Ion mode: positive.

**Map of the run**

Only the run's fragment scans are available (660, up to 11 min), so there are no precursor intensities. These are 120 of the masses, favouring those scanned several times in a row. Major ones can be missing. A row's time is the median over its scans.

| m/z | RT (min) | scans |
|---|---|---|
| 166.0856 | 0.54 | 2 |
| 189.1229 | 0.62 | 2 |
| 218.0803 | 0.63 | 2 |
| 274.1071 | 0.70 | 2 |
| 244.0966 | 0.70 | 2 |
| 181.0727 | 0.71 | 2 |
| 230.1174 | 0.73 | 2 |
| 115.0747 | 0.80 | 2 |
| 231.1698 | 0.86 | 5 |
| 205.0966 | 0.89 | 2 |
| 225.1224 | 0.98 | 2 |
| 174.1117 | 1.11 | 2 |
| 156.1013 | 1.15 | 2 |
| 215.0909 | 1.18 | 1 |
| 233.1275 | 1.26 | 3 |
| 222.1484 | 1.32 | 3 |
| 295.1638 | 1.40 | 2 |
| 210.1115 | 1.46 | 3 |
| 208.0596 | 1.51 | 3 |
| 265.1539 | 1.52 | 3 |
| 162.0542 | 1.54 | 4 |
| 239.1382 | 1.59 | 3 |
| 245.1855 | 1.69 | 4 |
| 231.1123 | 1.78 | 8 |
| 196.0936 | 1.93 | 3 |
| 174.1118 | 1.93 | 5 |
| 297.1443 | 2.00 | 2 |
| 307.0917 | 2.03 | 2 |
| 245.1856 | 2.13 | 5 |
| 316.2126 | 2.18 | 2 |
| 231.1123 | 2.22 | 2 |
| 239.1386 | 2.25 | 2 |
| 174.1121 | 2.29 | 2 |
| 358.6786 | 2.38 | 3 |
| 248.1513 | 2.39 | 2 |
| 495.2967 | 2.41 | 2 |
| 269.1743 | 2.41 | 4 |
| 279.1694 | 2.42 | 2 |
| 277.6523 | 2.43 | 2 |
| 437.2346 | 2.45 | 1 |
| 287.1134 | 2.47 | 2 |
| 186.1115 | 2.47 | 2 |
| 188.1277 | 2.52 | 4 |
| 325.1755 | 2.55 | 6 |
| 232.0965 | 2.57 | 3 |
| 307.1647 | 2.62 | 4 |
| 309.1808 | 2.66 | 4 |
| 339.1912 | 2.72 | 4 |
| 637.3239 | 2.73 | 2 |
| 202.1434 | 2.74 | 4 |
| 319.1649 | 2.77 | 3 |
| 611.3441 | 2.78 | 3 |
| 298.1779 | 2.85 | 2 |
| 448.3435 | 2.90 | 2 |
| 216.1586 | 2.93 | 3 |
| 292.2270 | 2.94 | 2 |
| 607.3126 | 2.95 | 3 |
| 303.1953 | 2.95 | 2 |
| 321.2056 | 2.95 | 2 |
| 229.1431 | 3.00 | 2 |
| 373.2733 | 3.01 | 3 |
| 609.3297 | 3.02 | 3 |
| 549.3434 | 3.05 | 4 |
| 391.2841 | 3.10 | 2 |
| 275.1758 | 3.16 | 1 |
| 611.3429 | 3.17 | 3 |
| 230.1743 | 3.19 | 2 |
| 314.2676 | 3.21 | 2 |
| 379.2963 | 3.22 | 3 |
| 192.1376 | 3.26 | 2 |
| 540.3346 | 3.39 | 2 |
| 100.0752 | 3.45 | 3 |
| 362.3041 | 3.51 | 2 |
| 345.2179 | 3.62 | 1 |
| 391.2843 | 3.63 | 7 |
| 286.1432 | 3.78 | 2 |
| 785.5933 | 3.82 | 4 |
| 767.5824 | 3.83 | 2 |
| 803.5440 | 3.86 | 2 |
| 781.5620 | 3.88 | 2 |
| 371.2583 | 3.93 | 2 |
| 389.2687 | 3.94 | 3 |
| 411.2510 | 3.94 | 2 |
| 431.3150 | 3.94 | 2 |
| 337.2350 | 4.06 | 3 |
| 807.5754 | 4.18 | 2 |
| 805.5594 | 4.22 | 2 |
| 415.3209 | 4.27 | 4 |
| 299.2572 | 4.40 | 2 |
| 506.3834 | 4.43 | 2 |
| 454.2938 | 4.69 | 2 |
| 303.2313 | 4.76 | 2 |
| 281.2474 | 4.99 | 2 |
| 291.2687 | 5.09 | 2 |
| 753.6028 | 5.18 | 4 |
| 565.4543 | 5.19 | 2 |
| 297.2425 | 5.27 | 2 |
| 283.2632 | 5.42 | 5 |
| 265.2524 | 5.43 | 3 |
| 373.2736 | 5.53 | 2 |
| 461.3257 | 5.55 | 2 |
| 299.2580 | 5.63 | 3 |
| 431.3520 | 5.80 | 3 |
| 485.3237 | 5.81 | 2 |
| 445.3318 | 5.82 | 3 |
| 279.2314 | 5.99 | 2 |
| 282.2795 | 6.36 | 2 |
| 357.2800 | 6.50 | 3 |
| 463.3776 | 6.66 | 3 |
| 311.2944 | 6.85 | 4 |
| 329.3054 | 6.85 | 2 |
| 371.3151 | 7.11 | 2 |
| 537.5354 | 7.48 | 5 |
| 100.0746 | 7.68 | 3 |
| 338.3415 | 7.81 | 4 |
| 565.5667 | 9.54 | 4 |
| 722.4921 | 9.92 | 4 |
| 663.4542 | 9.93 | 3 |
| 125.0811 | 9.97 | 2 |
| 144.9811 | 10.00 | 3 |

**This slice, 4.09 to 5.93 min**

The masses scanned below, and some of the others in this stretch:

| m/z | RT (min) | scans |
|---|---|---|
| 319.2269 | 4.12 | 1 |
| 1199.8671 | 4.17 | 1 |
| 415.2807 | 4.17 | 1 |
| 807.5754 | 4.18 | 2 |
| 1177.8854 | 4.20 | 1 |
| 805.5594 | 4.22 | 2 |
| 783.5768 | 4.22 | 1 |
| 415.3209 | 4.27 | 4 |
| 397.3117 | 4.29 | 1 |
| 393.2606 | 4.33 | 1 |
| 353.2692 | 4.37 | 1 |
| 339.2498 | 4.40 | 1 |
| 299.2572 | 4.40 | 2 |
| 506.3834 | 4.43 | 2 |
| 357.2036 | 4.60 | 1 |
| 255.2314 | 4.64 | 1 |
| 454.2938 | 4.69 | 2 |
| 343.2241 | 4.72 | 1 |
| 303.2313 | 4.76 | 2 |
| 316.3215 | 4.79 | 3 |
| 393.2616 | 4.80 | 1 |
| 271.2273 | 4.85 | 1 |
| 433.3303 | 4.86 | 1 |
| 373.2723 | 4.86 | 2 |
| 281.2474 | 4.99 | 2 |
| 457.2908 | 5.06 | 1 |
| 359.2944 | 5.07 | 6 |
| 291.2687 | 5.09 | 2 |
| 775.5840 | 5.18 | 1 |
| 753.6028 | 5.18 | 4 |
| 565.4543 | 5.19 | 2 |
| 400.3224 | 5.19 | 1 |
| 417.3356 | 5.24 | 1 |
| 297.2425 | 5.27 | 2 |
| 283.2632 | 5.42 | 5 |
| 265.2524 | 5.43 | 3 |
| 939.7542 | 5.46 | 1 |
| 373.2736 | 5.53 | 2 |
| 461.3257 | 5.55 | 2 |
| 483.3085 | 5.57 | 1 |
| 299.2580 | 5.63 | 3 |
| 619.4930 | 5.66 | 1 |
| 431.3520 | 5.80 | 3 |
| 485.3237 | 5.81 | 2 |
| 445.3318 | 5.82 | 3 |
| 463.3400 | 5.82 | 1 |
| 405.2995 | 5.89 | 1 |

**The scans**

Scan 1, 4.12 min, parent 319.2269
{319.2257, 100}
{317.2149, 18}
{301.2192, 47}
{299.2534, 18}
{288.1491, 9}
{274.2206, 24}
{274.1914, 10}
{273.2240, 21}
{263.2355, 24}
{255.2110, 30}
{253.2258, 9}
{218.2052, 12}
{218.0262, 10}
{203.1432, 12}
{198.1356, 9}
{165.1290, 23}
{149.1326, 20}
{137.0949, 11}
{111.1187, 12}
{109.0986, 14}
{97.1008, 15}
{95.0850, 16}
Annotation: Likely formula C20H30O3 ([M+H]+, ion C20H31O3+).

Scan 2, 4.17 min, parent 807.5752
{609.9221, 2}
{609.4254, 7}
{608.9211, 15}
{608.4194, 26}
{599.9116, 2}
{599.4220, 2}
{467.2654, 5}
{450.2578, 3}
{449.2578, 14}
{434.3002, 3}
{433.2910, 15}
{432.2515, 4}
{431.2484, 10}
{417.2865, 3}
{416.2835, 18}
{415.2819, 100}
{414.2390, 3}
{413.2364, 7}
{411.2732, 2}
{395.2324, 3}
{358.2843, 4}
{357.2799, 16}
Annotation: The ion is C48H80NaO8+. Class: Steroids and steroid derivatives.
Peak formulas, by exact mass: 357.2799: C24H37O2+ | 467.2654: C25H39O8+

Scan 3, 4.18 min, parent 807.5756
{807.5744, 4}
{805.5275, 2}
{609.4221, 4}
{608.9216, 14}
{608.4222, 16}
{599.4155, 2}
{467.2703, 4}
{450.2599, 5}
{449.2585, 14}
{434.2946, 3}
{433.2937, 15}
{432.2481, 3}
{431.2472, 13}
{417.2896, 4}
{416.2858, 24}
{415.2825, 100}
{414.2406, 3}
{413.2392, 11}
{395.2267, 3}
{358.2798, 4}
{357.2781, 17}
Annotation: The ion is C48H80NaO8+. Class: Steroids and steroid derivatives.
Peak formulas, by exact mass: 357.2781: C24H37O2+ | 807.5744: precursor

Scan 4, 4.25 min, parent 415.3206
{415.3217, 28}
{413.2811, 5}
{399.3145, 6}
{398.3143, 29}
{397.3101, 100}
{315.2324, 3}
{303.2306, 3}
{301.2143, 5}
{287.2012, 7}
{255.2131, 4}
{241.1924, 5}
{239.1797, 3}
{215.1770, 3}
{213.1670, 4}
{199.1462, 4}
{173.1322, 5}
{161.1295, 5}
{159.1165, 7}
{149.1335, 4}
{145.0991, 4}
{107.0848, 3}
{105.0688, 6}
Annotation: The ion is C27H43O3+. Class: Steroids and steroid derivatives.
Peak formulas, by exact mass: 105.0688: C8H9+ | 159.1165: C12H15+ | 173.1322: C13H17+ | 241.1924: C18H25+ (loss of C9H18O3) | 287.2012: C19H27O2+ (loss of C8H16O) | 301.2143: C20H29O2+ (loss of C7H14O) | 397.3101: C27H41O2+ (loss of H2O) | 415.3217: precursor

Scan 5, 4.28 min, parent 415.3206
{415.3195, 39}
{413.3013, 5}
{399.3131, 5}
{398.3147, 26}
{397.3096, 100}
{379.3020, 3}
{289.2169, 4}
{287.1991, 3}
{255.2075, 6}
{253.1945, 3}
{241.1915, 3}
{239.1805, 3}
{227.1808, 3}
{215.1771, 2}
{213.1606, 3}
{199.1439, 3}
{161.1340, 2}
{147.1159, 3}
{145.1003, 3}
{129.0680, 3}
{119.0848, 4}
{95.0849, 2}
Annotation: The ion is C27H43O3+. Class: Steroids and steroid derivatives.
Peak formulas, by exact mass: 289.2169: C19H29O2+ (loss of C8H14O) | 397.3096: C27H41O2+ (loss of H2O) | 415.3195: precursor

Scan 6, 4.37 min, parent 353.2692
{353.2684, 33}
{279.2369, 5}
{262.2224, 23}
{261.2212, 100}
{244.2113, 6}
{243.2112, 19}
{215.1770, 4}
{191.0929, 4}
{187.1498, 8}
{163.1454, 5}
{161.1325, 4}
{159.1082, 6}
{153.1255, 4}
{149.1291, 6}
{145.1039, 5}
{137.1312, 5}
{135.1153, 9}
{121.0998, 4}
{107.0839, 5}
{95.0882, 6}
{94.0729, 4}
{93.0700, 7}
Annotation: Likely formula C21H36O4 ([M+H]+, ion C21H37O4+).
Peak formulas, by exact mass: 93.0700: C7H9+ | 107.0839: C8H11+ | 121.0998: C9H13+ | 135.1153: C10H15+ | 137.1312: C10H17+ | 243.2112: C18H27+ | 261.2212: C18H29O+ (loss of C3H8O3) | 353.2684: precursor

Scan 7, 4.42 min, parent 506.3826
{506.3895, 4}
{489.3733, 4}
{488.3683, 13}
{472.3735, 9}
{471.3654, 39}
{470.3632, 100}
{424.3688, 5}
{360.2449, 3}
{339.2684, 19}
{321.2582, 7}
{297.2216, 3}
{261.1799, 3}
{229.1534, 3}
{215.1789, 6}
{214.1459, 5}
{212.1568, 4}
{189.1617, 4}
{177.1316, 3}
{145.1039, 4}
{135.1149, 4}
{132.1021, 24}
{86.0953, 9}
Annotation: [M+H]+ of C30H51NO5; a weak lead is leucinodeoxycholic acid, CC(C)CC(NC(=O)CCC(C)C1CCC2C3CCC4CC(O)CCC4(C)C3CC(O)C12C)C(=O)O or something close to it. Class: Steroids and steroid derivatives.
Possible structures for C30H51NO5 [M+H]+ (probability): leucinodeoxycholic acid, CC(C)CC(NC(=O)CCC(C)C1CCC2C3CCC4CC(O)CCC4(C)C3CC(O)C12C)C(=O)O (43%) | Ile-DCA, CCC(C)C(NC(=O)CCC(C)C1CCC2C3CCC4CC(O)CCC4(C)C3CC(O)C12C)C(=O)O (7%) | none of these (50%)
Peak formulas, by exact mass: 86.0953: C5H12N+ | 132.1021: C6H14NO2+ | 215.1789: C16H23+ | 470.3632: C30H48NO3+ (loss of 2 H2O) | 488.3683: C30H50NO4+ (loss of H2O)

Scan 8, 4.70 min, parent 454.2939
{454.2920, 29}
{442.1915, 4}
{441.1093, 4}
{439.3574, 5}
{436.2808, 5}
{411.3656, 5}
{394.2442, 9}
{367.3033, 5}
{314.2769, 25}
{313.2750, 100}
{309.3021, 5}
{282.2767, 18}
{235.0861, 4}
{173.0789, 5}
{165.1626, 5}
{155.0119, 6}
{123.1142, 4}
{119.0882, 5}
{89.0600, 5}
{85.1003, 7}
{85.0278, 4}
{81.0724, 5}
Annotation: LPE 16:0, C21H44NO7P, [M+H]+; lysophosphatidylethanolamine by its class-specific fragments. Branching and the place of the chain on the backbone are not determined.
Peak formulas, by exact mass: 85.0278: C4H5O2+ | 85.1003: C6H13+ | 89.0600: C4H9O2+ | 165.1626: C12H21+ | 173.0789: C8H13O4+ | 282.2767: C18H36NO+ (loss of C3H9O6P) | 436.2808: C21H43NO6P+ (loss of H2O) | 454.2920: precursor

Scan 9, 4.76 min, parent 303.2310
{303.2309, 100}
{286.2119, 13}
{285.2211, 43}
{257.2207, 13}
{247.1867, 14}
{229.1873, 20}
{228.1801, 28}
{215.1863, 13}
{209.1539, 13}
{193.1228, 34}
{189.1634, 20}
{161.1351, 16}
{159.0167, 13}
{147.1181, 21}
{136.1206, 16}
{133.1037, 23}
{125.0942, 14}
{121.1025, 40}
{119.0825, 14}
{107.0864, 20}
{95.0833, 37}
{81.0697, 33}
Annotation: The ion is C20H31O2+.

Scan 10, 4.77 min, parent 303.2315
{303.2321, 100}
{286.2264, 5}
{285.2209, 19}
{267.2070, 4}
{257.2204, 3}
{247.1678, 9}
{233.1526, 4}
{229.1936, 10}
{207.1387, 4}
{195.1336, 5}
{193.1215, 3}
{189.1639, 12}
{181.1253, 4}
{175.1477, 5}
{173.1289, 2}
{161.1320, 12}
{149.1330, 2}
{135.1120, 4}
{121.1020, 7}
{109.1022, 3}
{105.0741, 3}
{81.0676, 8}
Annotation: The ion is C20H31O2+.
Peak formulas, by exact mass: 149.1330: C11H17+ (loss of C9H14O2) | 161.1320: C12H17+ (loss of C8H14O2) | 175.1477: C13H19+ (loss of C7H12O2) | 189.1639: C14H21+ (loss of C6H10O2) | 193.1215: C12H17O2+ (loss of C8H14) | 229.1936: C17H25+ (loss of C3H6O2) | 233.1526: C15H21O2+ (loss of C5H10) | 247.1678: C16H23O2+ (loss of C4H8) | 285.2209: C20H29O+ (loss of H2O) | 303.2321: precursor

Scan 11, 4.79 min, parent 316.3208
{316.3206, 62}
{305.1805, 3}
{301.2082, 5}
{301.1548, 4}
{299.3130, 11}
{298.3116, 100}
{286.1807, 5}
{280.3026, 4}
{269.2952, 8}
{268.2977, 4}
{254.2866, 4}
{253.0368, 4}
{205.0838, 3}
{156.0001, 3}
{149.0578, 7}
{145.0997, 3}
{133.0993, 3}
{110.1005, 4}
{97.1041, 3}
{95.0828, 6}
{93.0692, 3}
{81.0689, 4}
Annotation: Best ion formula, uncertain: C19H42NO2+. A better scan would help confirm this.

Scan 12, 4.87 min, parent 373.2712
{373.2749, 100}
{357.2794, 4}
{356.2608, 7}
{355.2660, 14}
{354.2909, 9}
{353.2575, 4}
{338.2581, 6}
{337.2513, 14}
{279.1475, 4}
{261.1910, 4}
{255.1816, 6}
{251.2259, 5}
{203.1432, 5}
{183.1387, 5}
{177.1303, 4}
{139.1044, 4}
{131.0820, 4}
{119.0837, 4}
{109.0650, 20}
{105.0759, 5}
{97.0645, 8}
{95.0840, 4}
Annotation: The ion is C24H37O3+. A better scan would help confirm this.

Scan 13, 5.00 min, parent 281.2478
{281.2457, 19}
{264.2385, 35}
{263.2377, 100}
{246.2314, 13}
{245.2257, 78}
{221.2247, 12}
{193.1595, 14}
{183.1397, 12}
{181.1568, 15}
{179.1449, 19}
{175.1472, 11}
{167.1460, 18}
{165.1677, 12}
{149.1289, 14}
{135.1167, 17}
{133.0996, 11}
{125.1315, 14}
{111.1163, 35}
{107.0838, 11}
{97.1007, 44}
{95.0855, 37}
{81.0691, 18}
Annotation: Likely formula C18H32O2 ([M+H]+, ion C18H33O2+).
Peak formulas, by exact mass: 81.0691: C6H9+ | 95.0855: C7H11+ (loss of C11H22O2) | 97.1007: C7H13+ (loss of C11H20O2) | 111.1163: C8H15+ (loss of C10H18O2) | 125.1315: C9H17+ (loss of C9H16O2) | 133.0996: C10H13+ | 135.1167: C10H15+ (loss of C8H18O2) | 181.1568: C12H21O+ (loss of C6H12O) | 221.2247: C16H29+ (loss of C2H4O2) | 245.2257: C18H29+ (loss of 2 H2O) | 263.2377: C18H31O+ (loss of H2O) | 281.2457: precursor

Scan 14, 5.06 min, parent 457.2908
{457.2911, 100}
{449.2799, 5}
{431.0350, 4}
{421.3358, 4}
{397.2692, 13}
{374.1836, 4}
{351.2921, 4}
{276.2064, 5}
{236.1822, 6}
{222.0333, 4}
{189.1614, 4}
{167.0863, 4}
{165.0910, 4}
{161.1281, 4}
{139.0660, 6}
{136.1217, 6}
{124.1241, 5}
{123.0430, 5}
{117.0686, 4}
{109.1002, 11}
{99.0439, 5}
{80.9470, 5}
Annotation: Losses from the precursor: C2H4O2 to 397.2692. Fragments with one fitting formula: 109.1002 C8H13+.

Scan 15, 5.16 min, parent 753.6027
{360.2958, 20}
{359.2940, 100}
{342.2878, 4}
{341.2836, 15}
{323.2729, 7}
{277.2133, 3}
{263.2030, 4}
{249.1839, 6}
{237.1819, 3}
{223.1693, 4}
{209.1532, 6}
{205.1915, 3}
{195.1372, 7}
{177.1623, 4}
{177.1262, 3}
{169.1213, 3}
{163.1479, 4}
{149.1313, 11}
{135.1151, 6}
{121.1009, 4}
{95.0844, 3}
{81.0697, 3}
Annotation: The ion is C48H81O6+. Class: Steroids and steroid derivatives.
Peak formulas, by exact mass: 135.1151: C10H15+ | 149.1313: C11H17+ | 195.1372: C12H19O2+ | 209.1532: C13H21O2+ | 249.1839: C16H25O2+ | 323.2729: C24H35+ | 341.2836: C24H37O+ | 359.2940: C24H39O2+

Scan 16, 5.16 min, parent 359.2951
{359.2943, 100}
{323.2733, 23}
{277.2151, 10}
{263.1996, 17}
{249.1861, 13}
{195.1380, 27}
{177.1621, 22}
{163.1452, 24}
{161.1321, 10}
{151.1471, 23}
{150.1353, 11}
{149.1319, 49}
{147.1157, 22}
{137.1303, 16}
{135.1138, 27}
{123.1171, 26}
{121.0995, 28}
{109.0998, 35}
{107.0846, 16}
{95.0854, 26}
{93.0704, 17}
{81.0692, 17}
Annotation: The ion is C24H39O2+. Class: Steroids and steroid derivatives.
Peak formulas, by exact mass: 81.0692: C6H9+ | 93.0704: C7H9+ | 95.0854: C7H11+ | 107.0846: C8H11+ | 109.0998: C8H13+ | 121.0995: C9H13+ | 123.1171: C9H15+ | 147.1157: C11H15+ | 149.1319: C11H17+ | 151.1471: C11H19+ | 161.1321: C12H17+ (loss of C12H22O2) | 177.1621: C13H21+ (loss of C11H18O2) | 195.1380: C12H19O2+ (loss of C12H20) | 263.1996: C17H27O2+ (loss of C7H12) | 277.2151: C18H29O2+ (loss of C6H10) | 323.2733: C24H35+ (loss of 2 H2O) | 359.2943: precursor

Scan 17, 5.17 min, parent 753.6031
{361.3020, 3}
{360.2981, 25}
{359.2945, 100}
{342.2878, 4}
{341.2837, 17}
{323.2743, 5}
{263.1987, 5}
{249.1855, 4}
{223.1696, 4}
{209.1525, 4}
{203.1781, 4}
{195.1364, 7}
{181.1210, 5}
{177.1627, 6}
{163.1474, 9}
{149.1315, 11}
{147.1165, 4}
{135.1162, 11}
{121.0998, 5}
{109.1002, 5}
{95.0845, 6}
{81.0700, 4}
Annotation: The ion is C48H81O6+. Class: Steroids and steroid derivatives.
Peak formulas, by exact mass: 81.0700: C6H9+ | 95.0845: C7H11+ | 109.1002: C8H13+ | 121.0998: C9H13+ | 135.1162: C10H15+ | 147.1165: C11H15+ | 149.1315: C11H17+ | 163.1474: C12H19+ | 177.1627: C13H21+ | 181.1210: C11H17O2+ | 195.1364: C12H19O2+ | 203.1781: C15H23+ | 223.1696: C14H23O2+ | 249.1855: C16H25O2+ | 263.1987: C17H27O2+ | 323.2743: C24H35+ | 341.2837: C24H37O+ | 359.2945: C24H39O2+

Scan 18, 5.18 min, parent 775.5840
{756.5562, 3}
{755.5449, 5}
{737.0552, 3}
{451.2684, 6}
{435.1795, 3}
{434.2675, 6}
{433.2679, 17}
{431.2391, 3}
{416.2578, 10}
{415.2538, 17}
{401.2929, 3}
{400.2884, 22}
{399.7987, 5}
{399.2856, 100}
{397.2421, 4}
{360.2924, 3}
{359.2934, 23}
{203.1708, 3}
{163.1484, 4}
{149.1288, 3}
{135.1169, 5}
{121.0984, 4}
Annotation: The ion is C48H80NaO6+. Class: Steroids and steroid derivatives.
Peak formulas, by exact mass: 135.1169: C10H15+ | 163.1484: C12H19+ | 359.2934: C24H39O2+ | 433.2679: C27H38NaO3+

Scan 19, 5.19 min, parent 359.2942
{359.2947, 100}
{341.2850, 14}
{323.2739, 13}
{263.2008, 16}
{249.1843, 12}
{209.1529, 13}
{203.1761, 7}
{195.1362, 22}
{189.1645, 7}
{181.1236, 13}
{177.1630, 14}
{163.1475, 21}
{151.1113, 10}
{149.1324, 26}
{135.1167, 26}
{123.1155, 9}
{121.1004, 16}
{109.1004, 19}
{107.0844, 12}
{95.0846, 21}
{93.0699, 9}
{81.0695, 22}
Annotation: The ion is C24H39O2+. Class: Steroids and steroid derivatives.
Peak formulas, by exact mass: 81.0695: C6H9+ | 93.0699: C7H9+ | 95.0846: C7H11+ | 107.0844: C8H11+ | 109.1004: C8H13+ | 121.1004: C9H13+ | 123.1155: C9H15+ | 135.1167: C10H15+ | 149.1324: C11H17+ | 151.1113: C10H15O+ | 163.1475: C12H19+ (loss of C12H20O2) | 177.1630: C13H21+ (loss of C11H18O2) | 195.1362: C12H19O2+ (loss of C12H20) | 209.1529: C13H21O2+ (loss of C11H18) | 249.1843: C16H25O2+ (loss of C8H14) | 263.2008: C17H27O2+ (loss of C7H12) | 323.2739: C24H35+ (loss of 2 H2O) | 341.2850: C24H37O+ (loss of H2O) | 359.2947: precursor

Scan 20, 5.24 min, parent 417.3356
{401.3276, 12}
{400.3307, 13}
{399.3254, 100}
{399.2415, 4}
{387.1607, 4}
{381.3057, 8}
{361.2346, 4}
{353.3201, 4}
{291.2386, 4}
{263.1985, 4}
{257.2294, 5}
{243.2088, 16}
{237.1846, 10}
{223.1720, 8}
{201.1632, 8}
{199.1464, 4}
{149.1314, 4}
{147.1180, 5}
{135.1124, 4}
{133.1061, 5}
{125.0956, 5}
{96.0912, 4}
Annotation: Likely formula C27H44O3 ([M+H]+, ion C27H45O3+).
Peak formulas, by exact mass: 125.0956: C8H13O+ | 149.1314: C11H17+ | 199.1464: C15H19+ | 201.1632: C15H21+ | 237.1846: C15H25O2+ (loss of C12H20O) | 243.2088: C18H27+ (loss of C9H18O3) | 263.1985: C17H27O2+ (loss of C10H18O) | 399.3254: C27H43O2+ (loss of H2O)

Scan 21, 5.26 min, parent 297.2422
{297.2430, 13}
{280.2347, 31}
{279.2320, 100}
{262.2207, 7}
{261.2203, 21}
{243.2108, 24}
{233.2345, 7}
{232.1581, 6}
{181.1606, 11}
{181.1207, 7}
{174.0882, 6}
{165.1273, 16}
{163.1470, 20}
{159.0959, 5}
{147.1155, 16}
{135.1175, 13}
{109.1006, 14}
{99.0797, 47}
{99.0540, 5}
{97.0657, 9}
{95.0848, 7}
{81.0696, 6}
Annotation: The ion is C18H33O3+.
Peak formulas, by exact mass: 81.0696: C6H9+ | 95.0848: C7H11+ | 99.0797: C6H11O+ (loss of C12H22O2) | 109.1006: C8H13+ (loss of C10H20O3) | 147.1155: C11H15+ | 163.1470: C12H19+ (loss of C6H14O3) | 165.1273: C11H17O+ (loss of C7H16O2) | 181.1207: C11H17O2+ (loss of C7H16O) | 243.2108: C18H27+ (loss of 3 H2O) | 261.2203: C18H29O+ (loss of 2 H2O) | 279.2320: C18H31O2+ (loss of H2O) | 297.2430: precursor

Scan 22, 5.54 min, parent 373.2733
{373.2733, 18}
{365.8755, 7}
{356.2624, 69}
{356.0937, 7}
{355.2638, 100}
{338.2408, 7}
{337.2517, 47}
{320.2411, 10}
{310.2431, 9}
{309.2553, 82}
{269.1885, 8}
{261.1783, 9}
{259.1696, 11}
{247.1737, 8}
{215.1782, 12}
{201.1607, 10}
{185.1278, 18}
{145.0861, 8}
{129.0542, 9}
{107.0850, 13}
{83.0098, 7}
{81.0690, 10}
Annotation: The ion is C24H37O3+. Class: Steroids and steroid derivatives.
Peak formulas, by exact mass: 81.0690: C6H9+ | 107.0850: C8H11+ | 129.0542: C6H9O3+ | 145.0861: C7H13O3+ | 215.1782: C16H23+ (loss of C8H14O3) | 259.1696: C17H23O2+ (loss of C7H14O) | 269.1885: C19H25O+ (loss of C5H12O2) | 309.2553: C23H33+ (loss of CH2O2 + H2O) | 337.2517: C24H33O+ (loss of 2 H2O) | 355.2638: C24H35O2+ (loss of H2O) | 373.2733: precursor

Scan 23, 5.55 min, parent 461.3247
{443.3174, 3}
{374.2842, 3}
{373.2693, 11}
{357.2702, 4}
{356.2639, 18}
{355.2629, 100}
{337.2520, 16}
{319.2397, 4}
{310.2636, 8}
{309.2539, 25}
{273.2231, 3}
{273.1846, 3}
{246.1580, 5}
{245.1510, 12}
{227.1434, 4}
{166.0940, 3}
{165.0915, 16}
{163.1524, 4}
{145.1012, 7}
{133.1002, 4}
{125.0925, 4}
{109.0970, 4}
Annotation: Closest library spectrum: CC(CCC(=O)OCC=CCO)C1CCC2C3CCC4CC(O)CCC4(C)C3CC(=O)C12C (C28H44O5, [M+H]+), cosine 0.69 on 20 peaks; too weak to name it. Fragments with one fitting formula: 165.0915 C10H13O2+, 145.1012 C11H13+.

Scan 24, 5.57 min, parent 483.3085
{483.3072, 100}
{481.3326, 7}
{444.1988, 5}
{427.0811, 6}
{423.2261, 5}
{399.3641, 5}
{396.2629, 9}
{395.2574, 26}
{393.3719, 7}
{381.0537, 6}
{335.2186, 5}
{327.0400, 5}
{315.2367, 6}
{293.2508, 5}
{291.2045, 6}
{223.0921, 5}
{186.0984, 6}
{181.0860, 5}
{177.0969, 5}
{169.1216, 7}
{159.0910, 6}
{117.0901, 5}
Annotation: The ion is C28H44NaO5+. This ion alone may not settle the call.

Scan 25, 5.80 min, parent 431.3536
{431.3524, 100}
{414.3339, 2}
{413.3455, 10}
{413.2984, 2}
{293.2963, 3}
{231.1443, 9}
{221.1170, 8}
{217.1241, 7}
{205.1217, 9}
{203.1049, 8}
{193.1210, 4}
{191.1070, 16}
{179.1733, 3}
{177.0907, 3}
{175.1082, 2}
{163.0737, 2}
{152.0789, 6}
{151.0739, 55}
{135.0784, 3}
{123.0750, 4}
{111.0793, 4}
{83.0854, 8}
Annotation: Likely formula C28H46O3 ([M+H]+, ion C28H47O3+). Class: Prenol lipids.
Possible structures for C28H46O3 [M+H]+ (probability): Cc1c(O)cc2c(c1C)OC(C)(C(=O)CCC(C)CCCC(C)CCCC(C)C)CC2 (in silico) (8%) | Cc1c(O)cc2c(c1C)OC(C)(CCCC(C)CCCC(C)CCCC(C)C)CC2=O (4%) | none of these (88%)
Peak formulas, by exact mass: 83.0854: C6H11+ | 111.0793: C7H11O+ | 151.0739: C9H11O2+ | 163.0737: C10H11O2+ | 177.0907: C11H13O2+ | 191.1070: C12H15O2+ | 193.1210: C12H17O2+ | 203.1049: C13H15O2+ | 205.1217: C13H17O2+ | 221.1170: C13H17O3+ | 431.3524: precursor

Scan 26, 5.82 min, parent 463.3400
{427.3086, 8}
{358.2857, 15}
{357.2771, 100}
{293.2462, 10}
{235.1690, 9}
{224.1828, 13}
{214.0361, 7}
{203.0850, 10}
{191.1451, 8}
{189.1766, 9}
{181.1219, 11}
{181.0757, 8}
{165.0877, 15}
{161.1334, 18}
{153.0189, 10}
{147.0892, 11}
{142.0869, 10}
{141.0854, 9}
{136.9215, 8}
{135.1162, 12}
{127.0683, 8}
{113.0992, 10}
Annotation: Best ion formula, uncertain: C28H47O5+.
Peak formulas, by exact mass: 135.1162: C10H15+ | 181.1219: C11H17O2+ | 203.0850: C16H11+ | 235.1690: C15H23O2+ | 293.2462: C19H33O2+ (loss of C9H14O3) | 357.2771: C24H37O2+ (loss of C4H10O3) | 358.2857: C24H38O2+•

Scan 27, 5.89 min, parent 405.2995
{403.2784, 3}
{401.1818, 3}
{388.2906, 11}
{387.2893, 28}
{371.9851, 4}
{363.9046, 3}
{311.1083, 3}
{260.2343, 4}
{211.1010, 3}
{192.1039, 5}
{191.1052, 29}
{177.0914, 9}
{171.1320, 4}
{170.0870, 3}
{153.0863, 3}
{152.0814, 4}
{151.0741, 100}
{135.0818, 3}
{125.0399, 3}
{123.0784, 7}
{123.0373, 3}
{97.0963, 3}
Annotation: [M+H]+ of C25H40O4; a weak lead is 11'-Carboxy-gamma-chromanol, Cc1c(O)cc2c(c1C)OC(C)(CCCC(C)CCCC(C)CCC(=O)O)CC2 or something close to it.
Peak formulas, by exact mass: 151.0741: C9H11O2+ | 177.0914: C11H13O2+ | 191.1052: C12H15O2+ | 387.2893: C25H39O3+ (loss of H2O)

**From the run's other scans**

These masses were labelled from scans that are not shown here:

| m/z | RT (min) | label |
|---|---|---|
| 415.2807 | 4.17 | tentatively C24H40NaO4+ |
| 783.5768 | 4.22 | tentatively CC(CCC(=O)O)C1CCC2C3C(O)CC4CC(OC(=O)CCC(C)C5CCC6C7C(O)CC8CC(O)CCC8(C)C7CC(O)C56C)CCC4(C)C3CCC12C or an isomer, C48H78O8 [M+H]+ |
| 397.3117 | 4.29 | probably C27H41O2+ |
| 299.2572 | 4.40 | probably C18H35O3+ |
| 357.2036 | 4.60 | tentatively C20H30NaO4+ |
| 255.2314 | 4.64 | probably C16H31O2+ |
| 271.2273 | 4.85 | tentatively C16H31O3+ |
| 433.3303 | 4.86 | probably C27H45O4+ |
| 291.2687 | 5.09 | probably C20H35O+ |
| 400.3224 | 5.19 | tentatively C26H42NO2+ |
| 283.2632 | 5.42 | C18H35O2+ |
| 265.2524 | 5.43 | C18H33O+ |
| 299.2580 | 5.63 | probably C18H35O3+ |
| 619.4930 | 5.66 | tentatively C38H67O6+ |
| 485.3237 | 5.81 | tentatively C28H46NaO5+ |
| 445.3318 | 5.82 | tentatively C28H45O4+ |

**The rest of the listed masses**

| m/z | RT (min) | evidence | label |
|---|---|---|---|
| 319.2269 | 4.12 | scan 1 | probably C20H30O3 [M+H]+ |
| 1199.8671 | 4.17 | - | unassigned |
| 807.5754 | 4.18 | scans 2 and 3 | C48H80NaO8+ |
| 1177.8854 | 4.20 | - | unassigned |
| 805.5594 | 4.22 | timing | probably [M+Na]+ of the molecule that gives 783.5768 (C48H78O8) |
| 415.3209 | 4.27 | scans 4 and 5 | C27H43O3+ |
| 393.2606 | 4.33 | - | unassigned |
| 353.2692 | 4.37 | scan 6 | probably C21H36O4 [M+H]+ |
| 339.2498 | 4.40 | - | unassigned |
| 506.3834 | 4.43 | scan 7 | tentatively leucinodeoxycholic acid or an isomer, C30H51NO5 [M+H]+ |
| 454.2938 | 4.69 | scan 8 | LPE 16:0, C21H44NO7P [M+H]+ |
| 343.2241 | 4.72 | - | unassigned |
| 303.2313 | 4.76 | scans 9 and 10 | probably C20H31O2+ |
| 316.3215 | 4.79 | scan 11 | tentatively C19H42NO2+ |
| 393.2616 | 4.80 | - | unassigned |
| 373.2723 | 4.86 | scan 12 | probably C24H37O3+ |
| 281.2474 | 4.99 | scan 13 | probably C18H32O2 [M+H]+ |
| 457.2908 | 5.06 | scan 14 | unassigned |
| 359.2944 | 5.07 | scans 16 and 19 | C24H39O2+ |
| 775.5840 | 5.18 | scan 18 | C48H80NaO6+ |
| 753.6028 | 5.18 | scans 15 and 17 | C48H81O6+ |
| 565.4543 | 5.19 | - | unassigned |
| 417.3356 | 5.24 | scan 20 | probably C27H44O3 [M+H]+ |
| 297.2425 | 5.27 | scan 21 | C18H33O3+ |
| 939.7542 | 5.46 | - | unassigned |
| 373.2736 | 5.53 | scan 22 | C24H37O3+ |
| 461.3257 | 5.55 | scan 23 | unassigned |
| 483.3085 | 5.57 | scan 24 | probably C28H44NaO5+ |
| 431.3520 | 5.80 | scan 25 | probably C28H46O3 [M+H]+ |
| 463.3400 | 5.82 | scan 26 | tentatively C28H47O5+ |
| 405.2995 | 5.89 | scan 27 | tentatively 11'-Carboxy-gamma-chromanol or an isomer, C25H40O4 [M+H]+ |

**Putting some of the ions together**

- At 4.22 min, 2 masses probably come from one molecule, tentatively CC(CCC(=O)O)C1CCC2C3C(O)CC4CC(OC(=O)CCC(C)C5CCC6C7C(O)CC8CC(O)CCC8(C)C7CC(O)C56C)CCC4(C)C3CCC12C or an isomer (C48H78O8): 783.5768 [M+H]+ and 805.5594 [M+Na]+.